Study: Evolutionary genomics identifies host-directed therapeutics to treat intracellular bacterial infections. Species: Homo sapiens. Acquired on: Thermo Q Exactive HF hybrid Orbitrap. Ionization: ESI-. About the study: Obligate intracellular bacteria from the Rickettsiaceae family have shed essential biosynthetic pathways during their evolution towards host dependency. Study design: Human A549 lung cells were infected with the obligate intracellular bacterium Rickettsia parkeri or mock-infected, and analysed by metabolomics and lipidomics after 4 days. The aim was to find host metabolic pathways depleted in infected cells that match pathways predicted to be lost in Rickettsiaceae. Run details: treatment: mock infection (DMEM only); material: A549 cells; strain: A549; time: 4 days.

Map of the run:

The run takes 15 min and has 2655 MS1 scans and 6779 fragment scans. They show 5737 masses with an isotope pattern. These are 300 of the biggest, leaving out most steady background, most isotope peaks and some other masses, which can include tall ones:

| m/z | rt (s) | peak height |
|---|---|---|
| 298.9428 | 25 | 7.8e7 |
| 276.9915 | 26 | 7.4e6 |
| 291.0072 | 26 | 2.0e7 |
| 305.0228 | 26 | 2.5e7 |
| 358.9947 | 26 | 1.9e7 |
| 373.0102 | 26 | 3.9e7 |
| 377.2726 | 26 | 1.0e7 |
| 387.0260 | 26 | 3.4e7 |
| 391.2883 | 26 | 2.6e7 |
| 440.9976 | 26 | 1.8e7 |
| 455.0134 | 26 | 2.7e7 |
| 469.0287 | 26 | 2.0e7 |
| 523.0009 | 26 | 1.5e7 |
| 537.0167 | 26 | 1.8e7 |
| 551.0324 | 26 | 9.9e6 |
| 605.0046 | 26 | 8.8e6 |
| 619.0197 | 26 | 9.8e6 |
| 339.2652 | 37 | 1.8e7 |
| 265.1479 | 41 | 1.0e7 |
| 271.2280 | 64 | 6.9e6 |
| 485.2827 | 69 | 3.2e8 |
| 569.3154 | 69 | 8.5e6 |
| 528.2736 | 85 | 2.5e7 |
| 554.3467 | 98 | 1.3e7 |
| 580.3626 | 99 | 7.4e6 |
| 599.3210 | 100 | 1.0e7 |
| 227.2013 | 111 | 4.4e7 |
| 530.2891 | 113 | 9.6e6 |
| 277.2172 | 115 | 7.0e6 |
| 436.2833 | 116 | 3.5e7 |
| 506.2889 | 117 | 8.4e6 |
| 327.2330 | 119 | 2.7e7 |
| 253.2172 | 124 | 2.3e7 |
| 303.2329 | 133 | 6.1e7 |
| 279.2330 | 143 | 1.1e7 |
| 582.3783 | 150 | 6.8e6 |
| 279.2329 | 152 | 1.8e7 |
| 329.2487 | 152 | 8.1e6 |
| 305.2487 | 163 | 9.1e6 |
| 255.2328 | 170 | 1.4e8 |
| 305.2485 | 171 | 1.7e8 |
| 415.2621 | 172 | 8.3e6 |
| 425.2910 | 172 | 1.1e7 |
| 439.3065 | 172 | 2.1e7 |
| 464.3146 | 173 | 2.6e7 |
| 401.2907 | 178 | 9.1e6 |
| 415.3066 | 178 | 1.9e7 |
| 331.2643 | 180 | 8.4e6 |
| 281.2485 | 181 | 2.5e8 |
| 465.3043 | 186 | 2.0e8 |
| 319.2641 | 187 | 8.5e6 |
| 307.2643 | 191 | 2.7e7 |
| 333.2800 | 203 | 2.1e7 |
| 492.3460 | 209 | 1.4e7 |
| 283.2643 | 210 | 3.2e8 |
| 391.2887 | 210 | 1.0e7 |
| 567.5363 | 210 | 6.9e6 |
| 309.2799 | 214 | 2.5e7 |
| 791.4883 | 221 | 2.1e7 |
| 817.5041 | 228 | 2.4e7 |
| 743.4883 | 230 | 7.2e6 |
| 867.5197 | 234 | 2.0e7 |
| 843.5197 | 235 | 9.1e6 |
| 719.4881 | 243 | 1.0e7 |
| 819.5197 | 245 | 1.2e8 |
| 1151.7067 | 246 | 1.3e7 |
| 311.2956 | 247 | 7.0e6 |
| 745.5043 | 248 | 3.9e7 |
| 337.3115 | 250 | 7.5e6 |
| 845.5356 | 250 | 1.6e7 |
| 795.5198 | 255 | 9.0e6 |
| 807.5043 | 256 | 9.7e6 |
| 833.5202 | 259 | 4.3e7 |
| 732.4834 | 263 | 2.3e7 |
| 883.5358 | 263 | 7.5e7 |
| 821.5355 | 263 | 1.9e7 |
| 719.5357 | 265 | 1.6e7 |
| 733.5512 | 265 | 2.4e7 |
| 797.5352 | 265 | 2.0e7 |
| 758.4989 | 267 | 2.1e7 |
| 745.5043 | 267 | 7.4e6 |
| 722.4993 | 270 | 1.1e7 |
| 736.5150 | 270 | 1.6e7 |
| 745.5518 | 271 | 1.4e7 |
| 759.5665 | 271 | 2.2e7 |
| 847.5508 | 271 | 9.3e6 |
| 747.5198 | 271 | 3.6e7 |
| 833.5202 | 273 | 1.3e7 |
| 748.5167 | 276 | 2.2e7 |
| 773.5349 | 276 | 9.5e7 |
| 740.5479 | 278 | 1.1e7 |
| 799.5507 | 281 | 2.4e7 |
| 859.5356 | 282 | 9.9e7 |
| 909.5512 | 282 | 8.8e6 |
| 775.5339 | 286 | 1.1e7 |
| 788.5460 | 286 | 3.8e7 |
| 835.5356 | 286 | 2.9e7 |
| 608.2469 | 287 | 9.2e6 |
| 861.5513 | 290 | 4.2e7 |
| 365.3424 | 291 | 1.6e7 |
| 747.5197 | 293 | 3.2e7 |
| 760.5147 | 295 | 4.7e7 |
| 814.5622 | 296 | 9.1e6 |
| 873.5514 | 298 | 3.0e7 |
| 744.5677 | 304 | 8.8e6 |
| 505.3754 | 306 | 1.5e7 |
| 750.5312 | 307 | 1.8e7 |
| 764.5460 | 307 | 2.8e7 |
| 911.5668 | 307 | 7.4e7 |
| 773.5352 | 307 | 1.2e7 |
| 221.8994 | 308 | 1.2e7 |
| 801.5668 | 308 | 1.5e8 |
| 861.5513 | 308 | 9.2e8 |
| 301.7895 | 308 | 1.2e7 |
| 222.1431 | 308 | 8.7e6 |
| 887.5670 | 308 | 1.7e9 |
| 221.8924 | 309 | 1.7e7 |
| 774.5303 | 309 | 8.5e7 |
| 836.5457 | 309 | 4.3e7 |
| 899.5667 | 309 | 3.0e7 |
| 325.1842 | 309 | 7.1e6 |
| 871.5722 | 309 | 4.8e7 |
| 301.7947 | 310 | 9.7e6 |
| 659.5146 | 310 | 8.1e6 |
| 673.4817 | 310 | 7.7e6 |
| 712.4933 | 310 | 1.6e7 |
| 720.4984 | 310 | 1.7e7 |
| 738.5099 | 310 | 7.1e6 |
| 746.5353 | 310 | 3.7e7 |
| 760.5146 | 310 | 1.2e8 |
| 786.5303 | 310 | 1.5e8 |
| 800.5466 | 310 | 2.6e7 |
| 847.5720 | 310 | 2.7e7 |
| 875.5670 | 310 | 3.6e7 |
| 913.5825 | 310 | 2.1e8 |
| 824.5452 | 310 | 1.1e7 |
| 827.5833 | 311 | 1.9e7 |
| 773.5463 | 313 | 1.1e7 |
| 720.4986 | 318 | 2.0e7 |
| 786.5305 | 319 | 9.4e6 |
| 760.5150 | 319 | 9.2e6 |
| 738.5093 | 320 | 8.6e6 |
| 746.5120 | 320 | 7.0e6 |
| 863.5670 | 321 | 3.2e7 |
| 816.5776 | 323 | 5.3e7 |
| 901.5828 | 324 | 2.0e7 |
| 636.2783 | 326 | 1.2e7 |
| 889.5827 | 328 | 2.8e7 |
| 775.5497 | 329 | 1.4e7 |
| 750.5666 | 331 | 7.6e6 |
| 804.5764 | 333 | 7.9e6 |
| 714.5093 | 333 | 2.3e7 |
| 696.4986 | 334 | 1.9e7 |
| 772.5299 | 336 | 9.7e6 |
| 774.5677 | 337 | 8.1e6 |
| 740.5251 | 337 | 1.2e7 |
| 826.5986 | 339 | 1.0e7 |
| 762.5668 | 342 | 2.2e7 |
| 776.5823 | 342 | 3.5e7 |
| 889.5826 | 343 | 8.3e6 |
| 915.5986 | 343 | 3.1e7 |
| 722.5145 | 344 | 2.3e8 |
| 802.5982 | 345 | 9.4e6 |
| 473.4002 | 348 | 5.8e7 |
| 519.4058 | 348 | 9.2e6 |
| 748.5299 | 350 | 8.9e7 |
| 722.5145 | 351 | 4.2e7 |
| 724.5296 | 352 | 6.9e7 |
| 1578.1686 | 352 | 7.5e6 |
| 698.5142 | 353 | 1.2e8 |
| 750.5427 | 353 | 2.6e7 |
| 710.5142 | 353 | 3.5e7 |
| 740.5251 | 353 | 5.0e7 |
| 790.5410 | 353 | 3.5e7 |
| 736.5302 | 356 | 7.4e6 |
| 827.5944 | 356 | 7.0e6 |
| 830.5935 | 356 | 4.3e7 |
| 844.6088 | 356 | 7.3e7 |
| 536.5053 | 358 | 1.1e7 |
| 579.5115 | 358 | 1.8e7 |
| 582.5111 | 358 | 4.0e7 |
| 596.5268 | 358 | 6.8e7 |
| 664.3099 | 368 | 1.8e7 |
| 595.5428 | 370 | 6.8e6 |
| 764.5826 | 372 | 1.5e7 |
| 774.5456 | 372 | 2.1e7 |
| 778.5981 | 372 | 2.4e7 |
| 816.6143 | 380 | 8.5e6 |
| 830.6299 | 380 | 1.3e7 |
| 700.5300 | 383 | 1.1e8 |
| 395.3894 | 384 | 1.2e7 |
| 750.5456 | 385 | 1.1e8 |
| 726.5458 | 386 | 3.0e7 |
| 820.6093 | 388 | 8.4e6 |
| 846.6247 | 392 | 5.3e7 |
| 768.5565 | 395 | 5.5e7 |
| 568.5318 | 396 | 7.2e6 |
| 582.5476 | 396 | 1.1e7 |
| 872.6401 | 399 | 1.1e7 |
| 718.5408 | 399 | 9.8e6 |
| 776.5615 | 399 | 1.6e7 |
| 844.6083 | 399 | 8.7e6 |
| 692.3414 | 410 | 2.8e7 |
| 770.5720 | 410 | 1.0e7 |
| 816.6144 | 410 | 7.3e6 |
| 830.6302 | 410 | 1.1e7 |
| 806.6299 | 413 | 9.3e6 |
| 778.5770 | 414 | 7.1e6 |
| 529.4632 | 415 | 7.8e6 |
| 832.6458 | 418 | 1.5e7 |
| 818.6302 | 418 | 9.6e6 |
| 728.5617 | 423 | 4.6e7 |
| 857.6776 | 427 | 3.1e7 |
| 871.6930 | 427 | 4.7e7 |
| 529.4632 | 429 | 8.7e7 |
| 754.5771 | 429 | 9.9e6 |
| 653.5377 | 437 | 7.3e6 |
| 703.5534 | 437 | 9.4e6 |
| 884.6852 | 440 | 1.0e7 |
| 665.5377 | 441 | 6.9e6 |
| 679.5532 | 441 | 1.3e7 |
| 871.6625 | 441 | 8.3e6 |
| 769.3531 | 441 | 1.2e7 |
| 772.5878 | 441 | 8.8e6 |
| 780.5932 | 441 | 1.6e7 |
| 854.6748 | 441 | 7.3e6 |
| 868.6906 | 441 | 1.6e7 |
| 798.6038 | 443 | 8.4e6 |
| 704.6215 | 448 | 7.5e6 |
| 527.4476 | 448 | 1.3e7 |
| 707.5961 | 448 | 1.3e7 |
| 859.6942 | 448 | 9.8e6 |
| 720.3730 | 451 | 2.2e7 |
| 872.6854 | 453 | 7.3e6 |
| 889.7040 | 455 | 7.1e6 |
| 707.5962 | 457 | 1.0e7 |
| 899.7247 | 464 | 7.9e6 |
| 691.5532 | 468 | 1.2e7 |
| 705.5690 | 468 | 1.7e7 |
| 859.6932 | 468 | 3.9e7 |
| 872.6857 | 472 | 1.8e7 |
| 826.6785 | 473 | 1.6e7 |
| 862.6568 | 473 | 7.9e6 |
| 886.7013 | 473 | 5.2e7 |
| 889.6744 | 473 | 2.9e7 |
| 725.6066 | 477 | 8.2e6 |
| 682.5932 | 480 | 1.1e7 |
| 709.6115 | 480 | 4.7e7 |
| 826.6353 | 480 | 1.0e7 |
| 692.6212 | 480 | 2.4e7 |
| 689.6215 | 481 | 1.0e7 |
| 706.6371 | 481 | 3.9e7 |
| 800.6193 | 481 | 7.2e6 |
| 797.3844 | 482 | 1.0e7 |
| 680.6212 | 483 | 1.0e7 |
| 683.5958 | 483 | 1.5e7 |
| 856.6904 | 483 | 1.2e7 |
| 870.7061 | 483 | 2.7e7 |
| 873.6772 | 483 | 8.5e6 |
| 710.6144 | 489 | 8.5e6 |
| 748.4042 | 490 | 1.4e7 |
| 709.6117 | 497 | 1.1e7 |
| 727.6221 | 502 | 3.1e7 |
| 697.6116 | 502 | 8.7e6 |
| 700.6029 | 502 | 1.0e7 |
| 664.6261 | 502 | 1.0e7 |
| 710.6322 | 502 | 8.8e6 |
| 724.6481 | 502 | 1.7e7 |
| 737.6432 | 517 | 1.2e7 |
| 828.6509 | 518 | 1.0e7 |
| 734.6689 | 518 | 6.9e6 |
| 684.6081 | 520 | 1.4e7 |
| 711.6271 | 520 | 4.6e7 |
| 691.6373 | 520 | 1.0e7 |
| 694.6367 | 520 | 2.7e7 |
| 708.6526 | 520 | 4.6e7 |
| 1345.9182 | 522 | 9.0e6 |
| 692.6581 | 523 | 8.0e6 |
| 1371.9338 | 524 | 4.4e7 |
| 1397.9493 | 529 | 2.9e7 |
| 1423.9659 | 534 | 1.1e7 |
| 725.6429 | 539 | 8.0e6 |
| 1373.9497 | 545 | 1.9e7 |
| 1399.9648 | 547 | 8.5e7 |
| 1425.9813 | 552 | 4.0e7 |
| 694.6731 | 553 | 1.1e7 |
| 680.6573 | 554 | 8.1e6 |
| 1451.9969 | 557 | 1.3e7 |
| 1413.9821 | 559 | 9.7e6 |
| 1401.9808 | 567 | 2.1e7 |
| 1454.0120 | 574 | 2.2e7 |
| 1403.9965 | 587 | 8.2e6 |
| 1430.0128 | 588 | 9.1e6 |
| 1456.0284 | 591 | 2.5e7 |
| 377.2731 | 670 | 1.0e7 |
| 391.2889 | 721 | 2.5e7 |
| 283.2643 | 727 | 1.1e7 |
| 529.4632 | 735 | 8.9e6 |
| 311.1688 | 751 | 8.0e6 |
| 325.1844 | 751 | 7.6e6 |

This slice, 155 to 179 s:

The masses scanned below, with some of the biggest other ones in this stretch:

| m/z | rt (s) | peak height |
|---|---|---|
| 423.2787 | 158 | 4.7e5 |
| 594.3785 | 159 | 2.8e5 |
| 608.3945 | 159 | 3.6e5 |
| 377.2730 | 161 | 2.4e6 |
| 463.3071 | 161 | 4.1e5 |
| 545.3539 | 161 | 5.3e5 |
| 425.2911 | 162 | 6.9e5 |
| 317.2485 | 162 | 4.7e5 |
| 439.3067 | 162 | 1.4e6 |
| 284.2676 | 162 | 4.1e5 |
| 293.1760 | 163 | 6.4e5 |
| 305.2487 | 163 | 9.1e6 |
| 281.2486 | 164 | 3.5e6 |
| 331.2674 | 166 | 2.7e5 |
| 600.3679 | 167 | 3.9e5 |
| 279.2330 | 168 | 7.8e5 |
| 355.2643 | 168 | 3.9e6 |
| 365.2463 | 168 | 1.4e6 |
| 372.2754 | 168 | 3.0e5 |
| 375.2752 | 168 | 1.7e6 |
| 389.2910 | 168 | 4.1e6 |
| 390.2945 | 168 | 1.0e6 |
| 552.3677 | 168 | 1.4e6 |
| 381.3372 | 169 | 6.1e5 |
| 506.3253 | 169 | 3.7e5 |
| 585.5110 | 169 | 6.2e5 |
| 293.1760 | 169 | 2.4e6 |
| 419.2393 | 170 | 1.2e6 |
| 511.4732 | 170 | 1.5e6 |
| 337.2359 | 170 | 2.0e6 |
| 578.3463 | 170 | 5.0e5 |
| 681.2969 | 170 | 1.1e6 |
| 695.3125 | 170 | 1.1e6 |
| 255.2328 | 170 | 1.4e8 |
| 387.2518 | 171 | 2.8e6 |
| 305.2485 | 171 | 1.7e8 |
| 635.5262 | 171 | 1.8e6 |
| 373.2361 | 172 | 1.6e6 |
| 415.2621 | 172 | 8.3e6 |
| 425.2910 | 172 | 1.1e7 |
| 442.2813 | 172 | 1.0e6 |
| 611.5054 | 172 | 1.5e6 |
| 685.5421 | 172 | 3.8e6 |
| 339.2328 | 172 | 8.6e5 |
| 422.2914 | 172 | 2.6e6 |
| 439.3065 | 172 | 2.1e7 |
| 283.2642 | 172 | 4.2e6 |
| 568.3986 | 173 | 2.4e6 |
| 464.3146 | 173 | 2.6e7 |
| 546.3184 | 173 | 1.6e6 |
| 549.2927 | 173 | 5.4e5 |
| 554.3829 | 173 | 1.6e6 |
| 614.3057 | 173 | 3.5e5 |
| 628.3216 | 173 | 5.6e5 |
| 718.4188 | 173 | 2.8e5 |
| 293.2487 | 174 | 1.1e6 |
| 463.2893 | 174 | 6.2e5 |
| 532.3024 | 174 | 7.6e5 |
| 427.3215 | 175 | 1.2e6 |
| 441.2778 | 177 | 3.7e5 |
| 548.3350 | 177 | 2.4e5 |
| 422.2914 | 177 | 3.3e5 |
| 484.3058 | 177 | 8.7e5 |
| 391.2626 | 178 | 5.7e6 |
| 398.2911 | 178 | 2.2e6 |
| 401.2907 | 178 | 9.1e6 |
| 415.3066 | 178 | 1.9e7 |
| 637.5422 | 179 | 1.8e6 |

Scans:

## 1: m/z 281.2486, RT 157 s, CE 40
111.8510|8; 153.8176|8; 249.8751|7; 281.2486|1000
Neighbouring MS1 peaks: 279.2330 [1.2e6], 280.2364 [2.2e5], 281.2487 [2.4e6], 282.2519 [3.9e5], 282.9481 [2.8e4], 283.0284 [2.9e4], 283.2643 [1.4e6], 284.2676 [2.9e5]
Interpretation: Tentative composition C18H33O2-. This scan alone may not settle the call.

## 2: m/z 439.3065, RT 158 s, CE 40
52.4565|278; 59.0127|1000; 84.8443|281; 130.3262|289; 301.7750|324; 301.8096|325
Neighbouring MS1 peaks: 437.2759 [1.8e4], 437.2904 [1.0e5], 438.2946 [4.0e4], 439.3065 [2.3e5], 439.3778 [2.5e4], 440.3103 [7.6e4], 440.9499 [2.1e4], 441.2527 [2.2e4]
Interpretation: Tentative composition C23H44NaO6-. Another ion of the same compound would help confirm this. Some main peaks are unassigned, so the spectrum may be mixed.

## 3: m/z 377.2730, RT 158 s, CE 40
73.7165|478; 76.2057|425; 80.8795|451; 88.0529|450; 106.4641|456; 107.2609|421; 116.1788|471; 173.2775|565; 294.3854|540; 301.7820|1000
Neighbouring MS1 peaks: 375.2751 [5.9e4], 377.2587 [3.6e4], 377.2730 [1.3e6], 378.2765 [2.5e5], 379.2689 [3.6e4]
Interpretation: Tentative composition C20H41O4S-. Another ion of the same compound would help confirm this. Some main peaks are unassigned, so the spectrum may be mixed.

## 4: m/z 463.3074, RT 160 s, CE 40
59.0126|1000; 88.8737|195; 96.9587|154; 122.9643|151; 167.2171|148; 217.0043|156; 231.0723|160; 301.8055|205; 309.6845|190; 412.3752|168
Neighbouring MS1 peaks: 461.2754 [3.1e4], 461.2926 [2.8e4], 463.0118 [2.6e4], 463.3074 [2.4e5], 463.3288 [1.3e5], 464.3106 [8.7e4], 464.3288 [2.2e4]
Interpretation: Tentative composition C27H43O6-. Some main peaks are unassigned, so the spectrum may be mixed.

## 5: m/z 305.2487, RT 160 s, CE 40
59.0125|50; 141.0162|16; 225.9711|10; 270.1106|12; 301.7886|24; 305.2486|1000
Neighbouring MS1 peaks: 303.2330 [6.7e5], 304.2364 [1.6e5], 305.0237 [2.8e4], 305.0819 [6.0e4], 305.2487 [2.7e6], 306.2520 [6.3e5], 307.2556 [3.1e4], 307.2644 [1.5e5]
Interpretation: The ion is C20H33O2-. This scan alone may not settle the call.

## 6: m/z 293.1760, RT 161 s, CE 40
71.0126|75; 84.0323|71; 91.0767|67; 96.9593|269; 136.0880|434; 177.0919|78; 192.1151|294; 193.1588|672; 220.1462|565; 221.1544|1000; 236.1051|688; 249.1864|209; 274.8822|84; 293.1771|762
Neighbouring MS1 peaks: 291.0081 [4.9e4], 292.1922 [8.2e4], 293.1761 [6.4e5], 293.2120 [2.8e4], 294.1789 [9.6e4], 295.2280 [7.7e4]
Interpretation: Mass differences fit CO2 to 249.1864.

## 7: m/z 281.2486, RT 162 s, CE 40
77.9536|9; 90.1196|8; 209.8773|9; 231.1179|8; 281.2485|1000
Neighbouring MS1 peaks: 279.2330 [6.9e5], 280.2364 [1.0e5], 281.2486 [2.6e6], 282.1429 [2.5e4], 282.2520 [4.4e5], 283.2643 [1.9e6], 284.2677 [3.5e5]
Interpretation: Tentative composition C18H33O2-.

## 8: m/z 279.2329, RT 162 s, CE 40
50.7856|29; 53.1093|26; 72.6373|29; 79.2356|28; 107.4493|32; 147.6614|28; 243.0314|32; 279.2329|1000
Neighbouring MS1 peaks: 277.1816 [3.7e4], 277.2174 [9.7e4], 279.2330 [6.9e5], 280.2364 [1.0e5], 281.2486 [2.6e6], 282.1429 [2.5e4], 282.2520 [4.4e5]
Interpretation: The ion is C18H31O2-. This scan alone may not settle the call.

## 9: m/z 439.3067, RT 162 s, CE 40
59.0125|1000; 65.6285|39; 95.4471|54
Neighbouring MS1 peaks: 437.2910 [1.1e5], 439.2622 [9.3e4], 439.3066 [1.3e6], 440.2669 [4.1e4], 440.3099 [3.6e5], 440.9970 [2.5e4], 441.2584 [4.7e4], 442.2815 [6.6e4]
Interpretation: Tentative composition C23H44NaO6-. Another ion of the same compound would help confirm this.

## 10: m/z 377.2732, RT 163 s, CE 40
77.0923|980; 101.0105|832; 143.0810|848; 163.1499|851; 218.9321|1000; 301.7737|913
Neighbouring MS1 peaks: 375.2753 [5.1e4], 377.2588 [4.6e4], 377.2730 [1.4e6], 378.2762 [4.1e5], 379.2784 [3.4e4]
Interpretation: Tentative composition C20H41O4S-. Another ion of the same compound would help confirm this. Some main peaks are unassigned, so the spectrum may be mixed.

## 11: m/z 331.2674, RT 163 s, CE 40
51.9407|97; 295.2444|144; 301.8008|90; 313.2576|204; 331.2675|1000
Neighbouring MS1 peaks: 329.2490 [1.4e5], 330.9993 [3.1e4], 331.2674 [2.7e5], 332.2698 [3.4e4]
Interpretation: Tentative composition C19H39O2S-. This scan alone may not settle the call.

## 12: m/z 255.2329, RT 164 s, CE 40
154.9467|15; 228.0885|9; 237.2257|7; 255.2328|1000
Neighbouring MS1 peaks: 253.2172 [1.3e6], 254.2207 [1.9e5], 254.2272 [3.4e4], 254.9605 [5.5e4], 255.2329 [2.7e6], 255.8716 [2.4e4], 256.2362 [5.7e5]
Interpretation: Tentative composition C16H31O2-. This scan alone may not settle the call.

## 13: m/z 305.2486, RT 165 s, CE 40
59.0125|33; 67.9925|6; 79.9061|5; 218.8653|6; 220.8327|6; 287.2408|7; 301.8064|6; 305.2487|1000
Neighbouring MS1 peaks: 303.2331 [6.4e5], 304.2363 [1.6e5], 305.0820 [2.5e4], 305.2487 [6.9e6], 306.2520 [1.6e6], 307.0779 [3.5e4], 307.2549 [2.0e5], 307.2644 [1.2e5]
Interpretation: Tentative composition C20H33O2-. This scan alone may not settle the call.

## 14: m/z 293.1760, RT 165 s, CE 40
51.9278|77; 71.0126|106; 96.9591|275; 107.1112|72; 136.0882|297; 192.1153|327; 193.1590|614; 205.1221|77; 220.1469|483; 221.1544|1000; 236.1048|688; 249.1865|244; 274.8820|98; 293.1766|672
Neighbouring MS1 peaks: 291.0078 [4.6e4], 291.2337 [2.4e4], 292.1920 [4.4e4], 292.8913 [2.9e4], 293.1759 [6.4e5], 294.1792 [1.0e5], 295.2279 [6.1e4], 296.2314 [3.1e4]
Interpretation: Level 4: C17H25O4-.
Assigned peaks: 192.1153 C12H16O2-•; 193.1590 C13H21O-; 220.1469 C14H20O2-•; 221.1544 C14H21O2- (loss of C3H4O2); 236.1048 C13H16O4-•; 249.1865 C16H25O2- (loss of CO2); 293.1766 precursor

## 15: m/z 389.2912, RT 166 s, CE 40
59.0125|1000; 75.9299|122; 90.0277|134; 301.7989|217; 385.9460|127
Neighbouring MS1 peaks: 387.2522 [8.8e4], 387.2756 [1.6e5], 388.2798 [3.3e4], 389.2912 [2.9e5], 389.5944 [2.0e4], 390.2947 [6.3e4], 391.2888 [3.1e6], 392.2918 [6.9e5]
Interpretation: Tentative composition C21H41O6-. This scan alone may not settle the call.

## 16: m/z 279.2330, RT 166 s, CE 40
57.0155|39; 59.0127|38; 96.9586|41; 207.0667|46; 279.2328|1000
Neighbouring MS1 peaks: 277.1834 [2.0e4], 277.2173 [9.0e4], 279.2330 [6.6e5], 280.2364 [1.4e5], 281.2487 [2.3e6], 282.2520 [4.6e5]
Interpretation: Tentative composition C18H31O2-. This scan alone may not settle the call.

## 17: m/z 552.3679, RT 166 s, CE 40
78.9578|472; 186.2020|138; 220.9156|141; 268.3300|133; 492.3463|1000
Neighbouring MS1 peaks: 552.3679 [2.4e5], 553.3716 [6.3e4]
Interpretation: The ion is C27H55NO8P-.
Assigned peaks: 492.3463 C25H51NO6P- (loss of C2H4O2)

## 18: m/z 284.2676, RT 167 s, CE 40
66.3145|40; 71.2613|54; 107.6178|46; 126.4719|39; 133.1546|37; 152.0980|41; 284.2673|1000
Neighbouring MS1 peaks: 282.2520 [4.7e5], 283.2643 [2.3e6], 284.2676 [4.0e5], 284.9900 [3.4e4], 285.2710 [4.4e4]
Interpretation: Tentative composition C18H35O2-. The selected precursor is its M+1 isotope peak.

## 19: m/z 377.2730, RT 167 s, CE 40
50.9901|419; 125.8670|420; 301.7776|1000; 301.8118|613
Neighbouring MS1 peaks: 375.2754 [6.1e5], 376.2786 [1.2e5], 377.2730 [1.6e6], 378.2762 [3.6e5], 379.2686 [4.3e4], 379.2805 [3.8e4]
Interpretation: Tentative composition C20H41O4S-. Another ion of the same compound would help confirm this. Some main peaks are unassigned, so the spectrum may be mixed.

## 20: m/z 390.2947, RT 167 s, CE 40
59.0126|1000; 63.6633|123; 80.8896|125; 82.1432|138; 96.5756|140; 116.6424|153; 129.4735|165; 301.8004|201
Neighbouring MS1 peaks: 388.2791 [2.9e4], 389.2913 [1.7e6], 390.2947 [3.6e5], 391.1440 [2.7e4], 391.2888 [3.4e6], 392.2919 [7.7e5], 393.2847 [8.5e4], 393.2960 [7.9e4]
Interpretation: Tentative composition C21H41O6-. The selected precursor is its M+1 isotope peak.

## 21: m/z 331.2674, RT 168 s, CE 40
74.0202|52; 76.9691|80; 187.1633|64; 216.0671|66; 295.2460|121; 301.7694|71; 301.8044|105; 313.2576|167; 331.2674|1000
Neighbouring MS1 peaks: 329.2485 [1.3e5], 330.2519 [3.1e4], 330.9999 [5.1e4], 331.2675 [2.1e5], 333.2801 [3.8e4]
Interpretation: Tentative composition C19H39O2S-. This scan alone may not settle the call.

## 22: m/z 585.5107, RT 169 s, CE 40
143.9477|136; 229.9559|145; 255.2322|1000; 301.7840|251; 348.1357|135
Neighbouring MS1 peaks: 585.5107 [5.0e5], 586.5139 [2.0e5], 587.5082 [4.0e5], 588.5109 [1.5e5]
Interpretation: The ion is C35H69O6-.
Assigned peaks: 255.2322 C16H31O2-

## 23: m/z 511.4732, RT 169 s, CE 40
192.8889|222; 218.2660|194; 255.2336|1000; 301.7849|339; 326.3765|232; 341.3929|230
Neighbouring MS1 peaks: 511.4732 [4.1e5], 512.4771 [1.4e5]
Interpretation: Comes out with scan 12, and together they fit one molecule, C16H32O2, as [M-H]- there and [2M-H]- here. So this ion is probably C32H63O4-.

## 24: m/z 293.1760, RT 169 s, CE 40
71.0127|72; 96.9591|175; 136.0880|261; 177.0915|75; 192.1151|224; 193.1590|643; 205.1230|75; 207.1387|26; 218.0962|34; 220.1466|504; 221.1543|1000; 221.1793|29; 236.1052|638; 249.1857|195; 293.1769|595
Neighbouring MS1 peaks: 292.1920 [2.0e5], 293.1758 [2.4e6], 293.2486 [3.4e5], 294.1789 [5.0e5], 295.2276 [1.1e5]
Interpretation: Formula only (level 4): ion C17H25O4-; adduct uncertain.
Assigned peaks: 177.0915 C11H13O2-; 192.1151 C12H16O2-•; 193.1590 C13H21O-; 205.1230 C13H17O2- (loss of C4H8O2); 220.1466 C14H20O2-•; 221.1543 C14H21O2- (loss of C3H4O2); 236.1052 C13H16O4-•; 249.1857 C16H25O2- (loss of CO2); 293.1769 precursor

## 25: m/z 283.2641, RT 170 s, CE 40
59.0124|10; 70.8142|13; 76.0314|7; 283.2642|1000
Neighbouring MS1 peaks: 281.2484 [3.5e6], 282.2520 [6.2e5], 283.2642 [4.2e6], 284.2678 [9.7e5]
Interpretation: Tentative composition C18H35O2-. This scan alone may not settle the call.

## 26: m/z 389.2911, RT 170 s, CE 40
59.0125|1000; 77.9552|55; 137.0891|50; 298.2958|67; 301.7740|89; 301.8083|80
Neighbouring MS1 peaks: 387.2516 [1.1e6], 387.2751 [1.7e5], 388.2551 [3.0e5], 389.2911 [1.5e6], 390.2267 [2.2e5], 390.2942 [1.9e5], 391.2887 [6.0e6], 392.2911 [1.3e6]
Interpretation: Tentative composition C21H41O6-. This scan alone may not settle the call.

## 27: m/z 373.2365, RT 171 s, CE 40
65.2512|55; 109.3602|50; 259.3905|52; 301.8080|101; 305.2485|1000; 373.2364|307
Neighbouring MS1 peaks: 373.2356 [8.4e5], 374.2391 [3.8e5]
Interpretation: Tentative composition C21H34NaO4-. Another ion of the same compound would help confirm this.
Assigned peaks: 305.2485 C20H33O2- (loss of CHNaO2); 373.2364 precursor

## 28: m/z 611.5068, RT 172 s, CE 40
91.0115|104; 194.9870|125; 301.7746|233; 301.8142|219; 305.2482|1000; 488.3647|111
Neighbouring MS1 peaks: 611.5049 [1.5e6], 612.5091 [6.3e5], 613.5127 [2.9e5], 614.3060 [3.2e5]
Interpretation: The ion is C40H67O4-.
Assigned peaks: 305.2482 C20H33O2-

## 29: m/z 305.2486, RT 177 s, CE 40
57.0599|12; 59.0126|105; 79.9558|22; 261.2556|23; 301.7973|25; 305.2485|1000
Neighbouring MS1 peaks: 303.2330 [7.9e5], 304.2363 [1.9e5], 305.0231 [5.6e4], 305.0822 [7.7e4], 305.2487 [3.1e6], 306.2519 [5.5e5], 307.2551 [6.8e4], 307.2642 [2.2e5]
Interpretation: Tentative composition C20H33O2-. This scan alone may not settle the call.

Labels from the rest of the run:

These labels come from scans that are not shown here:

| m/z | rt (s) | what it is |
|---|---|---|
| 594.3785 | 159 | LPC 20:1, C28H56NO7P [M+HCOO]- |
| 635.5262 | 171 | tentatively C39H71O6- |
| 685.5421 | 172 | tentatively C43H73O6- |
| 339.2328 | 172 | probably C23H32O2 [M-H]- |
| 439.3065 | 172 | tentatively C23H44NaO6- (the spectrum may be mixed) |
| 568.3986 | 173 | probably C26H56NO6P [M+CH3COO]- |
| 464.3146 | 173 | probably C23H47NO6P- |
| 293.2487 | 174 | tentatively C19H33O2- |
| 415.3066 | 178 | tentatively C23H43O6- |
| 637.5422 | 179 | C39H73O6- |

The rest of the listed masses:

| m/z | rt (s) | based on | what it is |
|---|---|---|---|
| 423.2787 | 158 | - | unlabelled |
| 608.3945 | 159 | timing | probably [M+CH3COO]- of the molecule that gives 594.3785 (LPC 20:1) |
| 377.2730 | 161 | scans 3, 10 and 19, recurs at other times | tentatively C20H41O4S- (the spectrum may be mixed) (perhaps background, or a peak's tail) |
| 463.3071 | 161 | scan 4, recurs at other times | tentatively C27H43O6- (the spectrum may be mixed) (perhaps background, or a peak's tail) |
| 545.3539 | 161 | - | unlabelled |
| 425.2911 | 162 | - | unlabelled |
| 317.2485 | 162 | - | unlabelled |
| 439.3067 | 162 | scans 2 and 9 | tentatively C23H44NaO6- (the spectrum may be mixed) |
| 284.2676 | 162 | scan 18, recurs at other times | perhaps an isotope peak of C18H35O2- (perhaps background, or a peak's tail) |
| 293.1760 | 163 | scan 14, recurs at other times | C17H25O4- (perhaps background, or a peak's tail) |
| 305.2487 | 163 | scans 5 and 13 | probably C20H33O2- |
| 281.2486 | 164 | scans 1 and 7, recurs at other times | tentatively C18H33O2- (perhaps background, or a peak's tail) |
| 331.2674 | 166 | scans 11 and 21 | tentatively C19H39O2S- |
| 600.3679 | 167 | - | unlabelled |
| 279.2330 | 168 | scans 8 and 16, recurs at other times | probably C18H31O2- (perhaps background, or a peak's tail) |
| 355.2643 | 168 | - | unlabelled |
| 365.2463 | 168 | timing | probably [M+Cl]- of the molecule that gives 389.2910 (tentatively C19H38O4) |
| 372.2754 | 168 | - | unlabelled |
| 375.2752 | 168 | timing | probably [M+HCOO]- of the molecule that gives 389.2910 (tentatively C19H38O4) |
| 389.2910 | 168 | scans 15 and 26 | tentatively C21H41O6-, which with 375.2752 and 365.2463 fits [M+CH3COO]- of C19H38O4 |
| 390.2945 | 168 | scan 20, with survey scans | probably an isotope peak of 389.2910 |
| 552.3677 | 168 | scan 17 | C27H55NO8P- |
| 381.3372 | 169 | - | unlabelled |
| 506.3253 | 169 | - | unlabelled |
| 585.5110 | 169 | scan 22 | C35H69O6- |
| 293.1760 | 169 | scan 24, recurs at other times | C17H25O4- (perhaps background, or a peak's tail) |
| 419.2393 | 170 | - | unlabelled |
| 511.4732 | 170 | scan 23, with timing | probably [2M-H]- of the molecule that gives 255.2328 (tentatively C16H32O2) |
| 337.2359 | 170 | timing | probably [M-H+CH3COONa]- of the molecule that gives 255.2328 (tentatively C16H32O2) |
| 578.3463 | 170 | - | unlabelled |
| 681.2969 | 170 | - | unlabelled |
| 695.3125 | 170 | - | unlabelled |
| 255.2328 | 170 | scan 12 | tentatively C16H31O2-, which with 337.2359 and 511.4732 fits [M-H]- of C16H32O2 |
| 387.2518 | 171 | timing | probably [M-H+CH3COONa]- of the molecule that gives 305.2485 (tentatively C20H34O2) |
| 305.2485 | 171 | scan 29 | tentatively C20H33O2-, which with 373.2361, 387.2518 and 611.5054 fits [M-H]- of C20H34O2 |
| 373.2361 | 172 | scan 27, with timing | probably [M-H+HCOONa]- of the molecule that gives 305.2485 (tentatively C20H34O2) |
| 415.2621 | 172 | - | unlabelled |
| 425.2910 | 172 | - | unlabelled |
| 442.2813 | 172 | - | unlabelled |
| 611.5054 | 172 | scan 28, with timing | probably [2M-H]- of the molecule that gives 305.2485 (tentatively C20H34O2) |
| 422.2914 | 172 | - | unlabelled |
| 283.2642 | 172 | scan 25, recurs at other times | tentatively C18H35O2- (perhaps background, or a peak's tail) |
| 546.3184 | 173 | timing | probably [M-H+CH3COONa]- of the molecule that gives 464.3146 (C23H48NO6P) |
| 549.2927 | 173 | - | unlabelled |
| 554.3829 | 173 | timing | probably [M+HCOO]- of the molecule that gives 568.3986 (C26H56NO6P) |
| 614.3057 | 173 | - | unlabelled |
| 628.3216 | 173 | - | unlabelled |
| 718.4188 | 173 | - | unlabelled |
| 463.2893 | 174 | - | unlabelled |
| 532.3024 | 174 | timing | probably [M-H+HCOONa]- of the molecule that gives 464.3146 (C23H48NO6P) |
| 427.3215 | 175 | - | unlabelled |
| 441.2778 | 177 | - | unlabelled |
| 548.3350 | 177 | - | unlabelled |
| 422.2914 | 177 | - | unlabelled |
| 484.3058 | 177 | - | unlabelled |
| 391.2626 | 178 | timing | probably [M+Cl]- of the molecule that gives 415.3066 (tentatively C21H40O4) |
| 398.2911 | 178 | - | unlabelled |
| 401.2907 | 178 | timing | probably [M+HCOO]- of the molecule that gives 415.3066 (tentatively C21H40O4) |

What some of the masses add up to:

- At 159 s, 2 masses probably come from one molecule, LPC 20:1 (C28H56NO7P): 594.3785 [M+HCOO]- and 608.3945 [M+CH3COO]-.
- At 168 s, 3 masses probably come from one molecule, C19H38O4: 389.2910 [M+CH3COO]-, 375.2752 [M+HCOO]- and 365.2463 [M+Cl]-.
- At 170 s, 3 masses probably come from one molecule, C16H32O2: 255.2328 [M-H]-, 337.2359 [M-H+CH3COONa]- and 511.4732 [2M-H]-.
- At 171 s, 4 masses probably come from one molecule, C20H34O2: 305.2485 [M-H]-, 373.2361 [M-H+HCOONa]-, 387.2518 [M-H+CH3COONa]- and 611.5054 [2M-H]-.
- At 173 s, 2 masses probably come from one molecule, C26H56NO6P: 568.3986 [M+CH3COO]- and 554.3829 [M+HCOO]-.
- At 173 s, 3 masses probably come from one molecule, C23H48NO6P: 464.3146 [M-H]-, 532.3024 [M-H+HCOONa]- and 546.3184 [M-H+CH3COONa]-.
- At 178 s, 3 masses probably come from one molecule, C21H40O4: 415.3066 [M+CH3COO]-, 401.2907 [M+HCOO]- and 391.2626 [M+Cl]-.